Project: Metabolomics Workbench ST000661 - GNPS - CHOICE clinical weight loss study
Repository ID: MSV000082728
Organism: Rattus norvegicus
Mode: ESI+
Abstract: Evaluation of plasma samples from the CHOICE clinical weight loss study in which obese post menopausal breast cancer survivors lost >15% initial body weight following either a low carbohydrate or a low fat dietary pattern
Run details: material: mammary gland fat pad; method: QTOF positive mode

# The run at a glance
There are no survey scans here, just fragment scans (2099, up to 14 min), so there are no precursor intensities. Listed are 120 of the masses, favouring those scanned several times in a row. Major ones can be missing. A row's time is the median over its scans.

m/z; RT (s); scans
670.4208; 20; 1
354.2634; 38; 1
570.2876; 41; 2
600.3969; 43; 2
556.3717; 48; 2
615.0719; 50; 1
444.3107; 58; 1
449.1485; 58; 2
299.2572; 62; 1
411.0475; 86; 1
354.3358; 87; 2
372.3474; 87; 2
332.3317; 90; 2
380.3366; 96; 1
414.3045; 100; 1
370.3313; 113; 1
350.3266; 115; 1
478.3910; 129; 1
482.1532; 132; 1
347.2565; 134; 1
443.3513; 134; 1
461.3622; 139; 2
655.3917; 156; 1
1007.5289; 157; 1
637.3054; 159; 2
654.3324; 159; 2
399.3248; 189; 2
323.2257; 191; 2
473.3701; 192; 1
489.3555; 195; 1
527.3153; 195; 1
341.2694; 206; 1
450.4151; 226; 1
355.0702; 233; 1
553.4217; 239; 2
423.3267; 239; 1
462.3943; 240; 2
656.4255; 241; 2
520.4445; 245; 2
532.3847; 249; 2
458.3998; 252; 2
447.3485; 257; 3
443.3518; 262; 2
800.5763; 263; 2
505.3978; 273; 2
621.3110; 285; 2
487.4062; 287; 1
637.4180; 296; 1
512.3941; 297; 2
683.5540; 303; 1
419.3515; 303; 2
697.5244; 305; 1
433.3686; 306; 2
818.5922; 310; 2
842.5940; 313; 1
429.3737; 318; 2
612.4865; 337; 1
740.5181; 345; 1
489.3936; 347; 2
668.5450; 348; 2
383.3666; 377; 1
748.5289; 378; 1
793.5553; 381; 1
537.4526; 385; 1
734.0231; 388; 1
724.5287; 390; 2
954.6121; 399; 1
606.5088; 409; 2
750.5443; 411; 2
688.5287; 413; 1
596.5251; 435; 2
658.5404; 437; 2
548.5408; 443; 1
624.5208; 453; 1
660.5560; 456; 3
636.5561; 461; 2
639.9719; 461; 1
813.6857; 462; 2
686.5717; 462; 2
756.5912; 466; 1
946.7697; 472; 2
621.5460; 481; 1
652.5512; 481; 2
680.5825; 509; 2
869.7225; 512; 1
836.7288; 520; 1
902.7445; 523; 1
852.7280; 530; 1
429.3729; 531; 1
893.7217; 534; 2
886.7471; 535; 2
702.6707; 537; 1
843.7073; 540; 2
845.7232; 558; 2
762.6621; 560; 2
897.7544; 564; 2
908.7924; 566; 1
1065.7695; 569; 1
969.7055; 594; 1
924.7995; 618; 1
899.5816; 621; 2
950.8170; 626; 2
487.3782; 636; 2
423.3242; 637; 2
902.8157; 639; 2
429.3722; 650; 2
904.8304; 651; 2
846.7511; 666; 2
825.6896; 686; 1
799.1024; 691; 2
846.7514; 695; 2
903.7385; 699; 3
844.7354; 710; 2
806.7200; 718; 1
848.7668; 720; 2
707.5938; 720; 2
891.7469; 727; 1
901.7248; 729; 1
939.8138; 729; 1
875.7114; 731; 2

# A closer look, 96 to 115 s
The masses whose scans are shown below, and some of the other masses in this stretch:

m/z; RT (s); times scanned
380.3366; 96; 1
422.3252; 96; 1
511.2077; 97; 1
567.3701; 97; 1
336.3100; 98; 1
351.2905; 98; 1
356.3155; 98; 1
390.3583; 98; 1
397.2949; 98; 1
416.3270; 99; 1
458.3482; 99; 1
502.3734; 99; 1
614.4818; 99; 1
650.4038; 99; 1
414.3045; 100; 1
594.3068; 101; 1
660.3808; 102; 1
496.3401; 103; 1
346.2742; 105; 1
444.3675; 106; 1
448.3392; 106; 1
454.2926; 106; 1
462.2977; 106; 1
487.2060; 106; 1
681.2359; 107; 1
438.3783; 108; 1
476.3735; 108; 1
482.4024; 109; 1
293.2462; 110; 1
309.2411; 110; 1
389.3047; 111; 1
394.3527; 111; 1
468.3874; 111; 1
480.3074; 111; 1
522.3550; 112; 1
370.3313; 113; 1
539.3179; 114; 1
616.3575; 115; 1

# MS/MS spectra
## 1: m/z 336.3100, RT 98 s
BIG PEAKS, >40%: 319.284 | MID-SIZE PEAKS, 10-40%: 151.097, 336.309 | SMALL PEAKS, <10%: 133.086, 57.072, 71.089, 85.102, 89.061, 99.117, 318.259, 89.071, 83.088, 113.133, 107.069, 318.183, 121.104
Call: [M+NH4]+ of C18H38O4; a weak lead is Triethylene Glycol Monododecyl Ether, CCCCCCCCCCCCOCCOCCOCCO or something close to it.
Fragment ions:
  m/z 85.102 C6H13+
  m/z 151.097 C6H15O4+
  m/z 319.284 C18H39O4+
  m/z 336.309 C18H42NO4+ (precursor)

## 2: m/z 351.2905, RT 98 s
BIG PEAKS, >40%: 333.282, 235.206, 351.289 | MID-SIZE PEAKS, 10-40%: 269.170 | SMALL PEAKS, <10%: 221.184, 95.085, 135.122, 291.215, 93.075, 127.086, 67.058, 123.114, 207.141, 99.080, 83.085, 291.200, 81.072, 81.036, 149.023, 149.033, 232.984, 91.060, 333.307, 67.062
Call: Low-mass fragments fit 95.085 C7H11+, 83.085 C6H11+. No formula scored well. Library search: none.

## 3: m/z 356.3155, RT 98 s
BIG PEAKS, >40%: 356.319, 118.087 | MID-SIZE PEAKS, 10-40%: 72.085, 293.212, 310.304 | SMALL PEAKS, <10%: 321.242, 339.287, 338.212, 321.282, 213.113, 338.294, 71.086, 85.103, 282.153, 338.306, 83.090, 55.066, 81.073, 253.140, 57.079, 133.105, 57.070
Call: Low-mass fragments fit 118.087 C5H12NO2+, 71.086 C5H11+. No formula scored well. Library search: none.

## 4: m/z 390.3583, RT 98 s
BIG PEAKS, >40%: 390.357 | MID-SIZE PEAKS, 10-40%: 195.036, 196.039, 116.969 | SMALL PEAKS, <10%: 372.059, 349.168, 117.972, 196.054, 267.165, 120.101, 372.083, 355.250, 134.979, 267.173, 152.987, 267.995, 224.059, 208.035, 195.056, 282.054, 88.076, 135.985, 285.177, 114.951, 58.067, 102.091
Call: Ion formula C22H48NO4+; adduct and structure open. A better scan would help confirm this.

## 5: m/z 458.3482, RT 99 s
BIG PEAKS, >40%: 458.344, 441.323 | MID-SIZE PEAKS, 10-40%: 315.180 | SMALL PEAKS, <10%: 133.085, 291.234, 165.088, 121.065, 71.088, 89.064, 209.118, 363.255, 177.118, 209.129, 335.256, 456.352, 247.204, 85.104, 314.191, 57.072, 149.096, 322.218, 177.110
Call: Mass differences fit NH3 to 441.323. No formula scored well. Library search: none.

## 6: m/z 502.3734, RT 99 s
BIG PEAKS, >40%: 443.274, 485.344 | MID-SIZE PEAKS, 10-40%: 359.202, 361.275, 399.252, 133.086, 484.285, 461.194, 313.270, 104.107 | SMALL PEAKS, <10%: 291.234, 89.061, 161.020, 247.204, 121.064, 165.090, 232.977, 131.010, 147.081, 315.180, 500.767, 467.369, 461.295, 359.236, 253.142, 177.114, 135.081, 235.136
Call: Tentative composition C27H52NO7+. A better scan would help confirm this.

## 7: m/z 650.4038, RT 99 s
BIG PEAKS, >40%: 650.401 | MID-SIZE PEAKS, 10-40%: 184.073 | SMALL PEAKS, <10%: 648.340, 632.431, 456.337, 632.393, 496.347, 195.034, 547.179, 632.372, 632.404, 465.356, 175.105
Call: Tentative composition C32H61NO10P+. Likely class: Glycerophospholipids.
Fragment ions:
  m/z 184.073 C5H15NO4P+
  m/z 632.393 C32H59NO9P+
  m/z 650.401 C32H61NO10P+ (precursor)

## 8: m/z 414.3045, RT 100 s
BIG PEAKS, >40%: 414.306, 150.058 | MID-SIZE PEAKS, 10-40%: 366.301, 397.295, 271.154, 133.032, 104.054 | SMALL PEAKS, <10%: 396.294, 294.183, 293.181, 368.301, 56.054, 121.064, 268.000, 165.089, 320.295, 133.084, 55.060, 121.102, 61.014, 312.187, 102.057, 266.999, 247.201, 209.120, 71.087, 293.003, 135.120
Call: Tentatively the lipid FA 18:1 amide of methionine (C23H43NO3S, [M+H]+).
Fragment ions:
  m/z 121.064 C8H9O+
  m/z 133.032 C5H9O2S+
  m/z 150.058 C5H12NO2S+
  m/z 320.295 C21H38NO+
  m/z 366.301 C22H40NO3+
  m/z 368.301 C22H42NOS+
  m/z 396.294 C23H42NO2S+
  m/z 414.306 C23H44NO3S+ (precursor)

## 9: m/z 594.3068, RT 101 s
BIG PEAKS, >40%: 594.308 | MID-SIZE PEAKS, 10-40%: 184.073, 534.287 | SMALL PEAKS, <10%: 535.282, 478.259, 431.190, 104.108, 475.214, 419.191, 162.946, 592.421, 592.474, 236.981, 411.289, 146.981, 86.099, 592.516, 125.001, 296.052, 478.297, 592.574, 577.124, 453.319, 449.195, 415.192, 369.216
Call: Mass differences fit C2H4O2 to 534.287. Low-mass fragments fit 104.108 C5H14NO+. Often a marker: 104.108 (choline); isomers are possible. No formula scored well. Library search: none.

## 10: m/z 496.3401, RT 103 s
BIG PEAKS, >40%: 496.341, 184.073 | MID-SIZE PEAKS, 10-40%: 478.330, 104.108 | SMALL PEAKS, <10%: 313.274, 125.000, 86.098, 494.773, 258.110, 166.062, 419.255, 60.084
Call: LPC 16:0, C24H50NO7P, [M+H]+; lysophosphatidylcholine by its class-specific fragments.
Fragment ions:
  m/z 104.108 C5H14NO+
  m/z 125.000 C2H6O4P+
  m/z 184.073 C5H15NO4P+
  m/z 313.274 C19H37O3+
  m/z 478.330 C24H49NO6P+
  m/z 496.341 C24H51NO7P+ (precursor)

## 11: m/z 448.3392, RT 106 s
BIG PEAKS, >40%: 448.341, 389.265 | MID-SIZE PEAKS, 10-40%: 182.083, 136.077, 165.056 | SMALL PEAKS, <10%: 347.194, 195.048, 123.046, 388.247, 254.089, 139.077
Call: Mass differences fit C3H9N to 389.265. Low-mass fragments fit 136.077 C8H10NO+. Often a marker: 136.077 (tyrosine immonium); isomers are possible. No formula scored well. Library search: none.

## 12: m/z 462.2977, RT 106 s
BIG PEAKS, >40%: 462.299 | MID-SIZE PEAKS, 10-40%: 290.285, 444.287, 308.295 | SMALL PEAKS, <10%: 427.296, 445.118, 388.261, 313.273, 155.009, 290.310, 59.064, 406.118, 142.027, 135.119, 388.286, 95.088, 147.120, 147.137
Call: Tentative composition C23H45NO6P+. Another ion of the same compound would help confirm this.
Fragment ions:
  m/z 142.027 C2H9NO4P+
  m/z 290.285 C20H36N+
  m/z 308.295 C20H38NO+
  m/z 313.273 C19H37O3+
  m/z 388.261 C20H39NO4P+
  m/z 444.287 C23H43NO5P+
  m/z 462.299 C23H45NO6P+ (precursor)

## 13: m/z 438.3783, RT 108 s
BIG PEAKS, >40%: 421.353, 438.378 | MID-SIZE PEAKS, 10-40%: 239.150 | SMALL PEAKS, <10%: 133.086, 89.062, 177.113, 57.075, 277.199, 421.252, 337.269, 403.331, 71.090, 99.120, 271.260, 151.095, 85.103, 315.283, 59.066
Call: Ion C23H52NO6+, likely [M+NH4]+ of C23H48O6; structure open.
Fragment ions:
  m/z 239.150 C10H23O6+
  m/z 421.353 C23H49O6+
  m/z 438.378 C23H52NO6+ (precursor)
Chance of each structure for C23H48O6 [M+NH4]+:
  2-[2-[2-[2-(2-tridecoxyethoxy)ethoxy]ethoxy]ethoxy]ethanol, CCCCCCCCCCCCCOCCOCCOCCOCCOCCO: 13%
  CC(C)CCCCCCCCCCOCCOCCOCCOCCOCCO: 9%
  CCCCCCCCCCC(C)COCCOCCOCCOCCOCCO (in silico): 3%
  something else: 75%

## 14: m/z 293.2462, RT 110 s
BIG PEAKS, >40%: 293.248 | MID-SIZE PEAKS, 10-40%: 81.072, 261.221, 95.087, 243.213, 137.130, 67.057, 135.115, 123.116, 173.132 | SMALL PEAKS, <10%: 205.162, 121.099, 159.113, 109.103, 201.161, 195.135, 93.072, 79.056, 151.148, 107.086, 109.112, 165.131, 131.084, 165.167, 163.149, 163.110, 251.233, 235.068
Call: Mass differences fit CH4O to 261.221. Low-mass fragments fit 163.149 C12H19+, 107.086 C8H11+. No formula scored well. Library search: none.

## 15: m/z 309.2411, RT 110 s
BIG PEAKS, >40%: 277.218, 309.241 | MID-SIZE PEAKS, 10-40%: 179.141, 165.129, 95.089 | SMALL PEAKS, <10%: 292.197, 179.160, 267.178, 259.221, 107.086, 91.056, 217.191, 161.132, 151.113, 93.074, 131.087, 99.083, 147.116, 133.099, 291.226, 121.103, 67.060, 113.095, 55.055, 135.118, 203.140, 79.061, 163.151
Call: Ion C19H33O3+, likely [M+H]+ of C19H32O3; structure open.
Fragment ions:
  m/z 55.055 C4H7+
  m/z 107.086 C8H11+
  m/z 135.118 C10H15+
  m/z 147.116 C11H15+
  m/z 151.113 C10H15O+
  m/z 161.132 C12H17+
  m/z 277.218 C18H29O2+
  m/z 309.241 C19H33O3+ (precursor)

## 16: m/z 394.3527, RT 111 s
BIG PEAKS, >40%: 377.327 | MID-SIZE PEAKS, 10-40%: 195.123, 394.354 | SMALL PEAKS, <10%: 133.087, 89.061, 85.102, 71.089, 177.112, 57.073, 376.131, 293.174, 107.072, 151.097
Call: Ion C21H48NO5+, likely [M+NH4]+ of C21H44O5; structure open.
Fragment ions:
  m/z 195.123 C8H19O5+
  m/z 377.327 C21H45O5+
  m/z 394.354 C21H48NO5+ (precursor)
Chance of each structure for C21H44O5 [M+NH4]+:
  2-[2-[2-(2-tridecoxyethoxy)ethoxy]ethoxy]ethanol, CCCCCCCCCCCCCOCCOCCOCCOCCO: 26%
  2-[2-[2-[2-(11-methyldodecoxy)ethoxy]ethoxy]ethoxy]ethanol, CC(C)CCCCCCCCCCOCCOCCOCCOCCO: 3%
  something else: 71%

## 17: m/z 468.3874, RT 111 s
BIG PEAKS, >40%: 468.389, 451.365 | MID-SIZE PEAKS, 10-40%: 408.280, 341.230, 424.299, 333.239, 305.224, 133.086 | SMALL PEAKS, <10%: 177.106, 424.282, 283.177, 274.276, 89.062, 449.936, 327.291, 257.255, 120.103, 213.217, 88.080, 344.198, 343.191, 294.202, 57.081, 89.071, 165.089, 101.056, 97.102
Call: Ion formula C24H54NO7+; adduct and structure open. A better scan would help confirm this.

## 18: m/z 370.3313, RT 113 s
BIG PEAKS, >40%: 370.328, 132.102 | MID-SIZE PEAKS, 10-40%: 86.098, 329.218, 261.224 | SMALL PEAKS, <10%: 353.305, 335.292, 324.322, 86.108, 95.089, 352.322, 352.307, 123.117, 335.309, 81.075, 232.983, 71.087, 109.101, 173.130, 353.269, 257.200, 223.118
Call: Mass differences fit NH3 to 353.305. Low-mass fragments fit 123.117 C9H15+, 86.098 C5H12N+. Often a marker: 86.098 (leucine or isoleucine immonium); isomers are possible. No formula scored well. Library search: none.

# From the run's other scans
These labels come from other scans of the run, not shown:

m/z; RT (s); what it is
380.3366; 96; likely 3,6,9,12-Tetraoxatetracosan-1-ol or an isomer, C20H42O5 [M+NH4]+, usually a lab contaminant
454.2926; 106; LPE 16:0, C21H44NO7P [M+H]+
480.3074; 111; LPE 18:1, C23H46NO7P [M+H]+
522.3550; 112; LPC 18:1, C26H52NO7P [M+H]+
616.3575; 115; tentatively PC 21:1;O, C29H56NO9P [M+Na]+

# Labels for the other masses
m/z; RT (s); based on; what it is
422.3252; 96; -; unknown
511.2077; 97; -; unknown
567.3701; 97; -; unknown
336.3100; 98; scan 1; tentatively Triethylene Glycol Monododecyl Ether or an isomer, C18H38O4 [M+NH4]+, usually a lab contaminant
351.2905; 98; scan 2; unknown
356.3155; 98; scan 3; unknown
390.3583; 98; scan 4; probably C22H48NO4+
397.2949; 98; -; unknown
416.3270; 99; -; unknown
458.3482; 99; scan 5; unknown
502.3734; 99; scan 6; tentatively C27H52NO7+
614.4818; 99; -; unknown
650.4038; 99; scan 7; tentatively C32H61NO10P+
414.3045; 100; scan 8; tentatively FA 18:1 amide of methionine, C23H43NO3S [M+H]+
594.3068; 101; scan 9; unknown
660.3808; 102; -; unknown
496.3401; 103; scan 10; LPC 16:0, C24H50NO7P [M+H]+
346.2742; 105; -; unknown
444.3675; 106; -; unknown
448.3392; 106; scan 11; unknown
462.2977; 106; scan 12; tentatively C23H45NO6P+
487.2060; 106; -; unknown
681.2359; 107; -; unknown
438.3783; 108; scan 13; probably C23H48O6 [M+NH4]+
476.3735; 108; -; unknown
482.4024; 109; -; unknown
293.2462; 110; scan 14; unknown
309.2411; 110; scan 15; probably C19H32O3 [M+H]+
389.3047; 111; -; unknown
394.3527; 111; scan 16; probably C21H44O5 [M+NH4]+
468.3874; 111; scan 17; probably C24H54NO7+
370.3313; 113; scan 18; unknown
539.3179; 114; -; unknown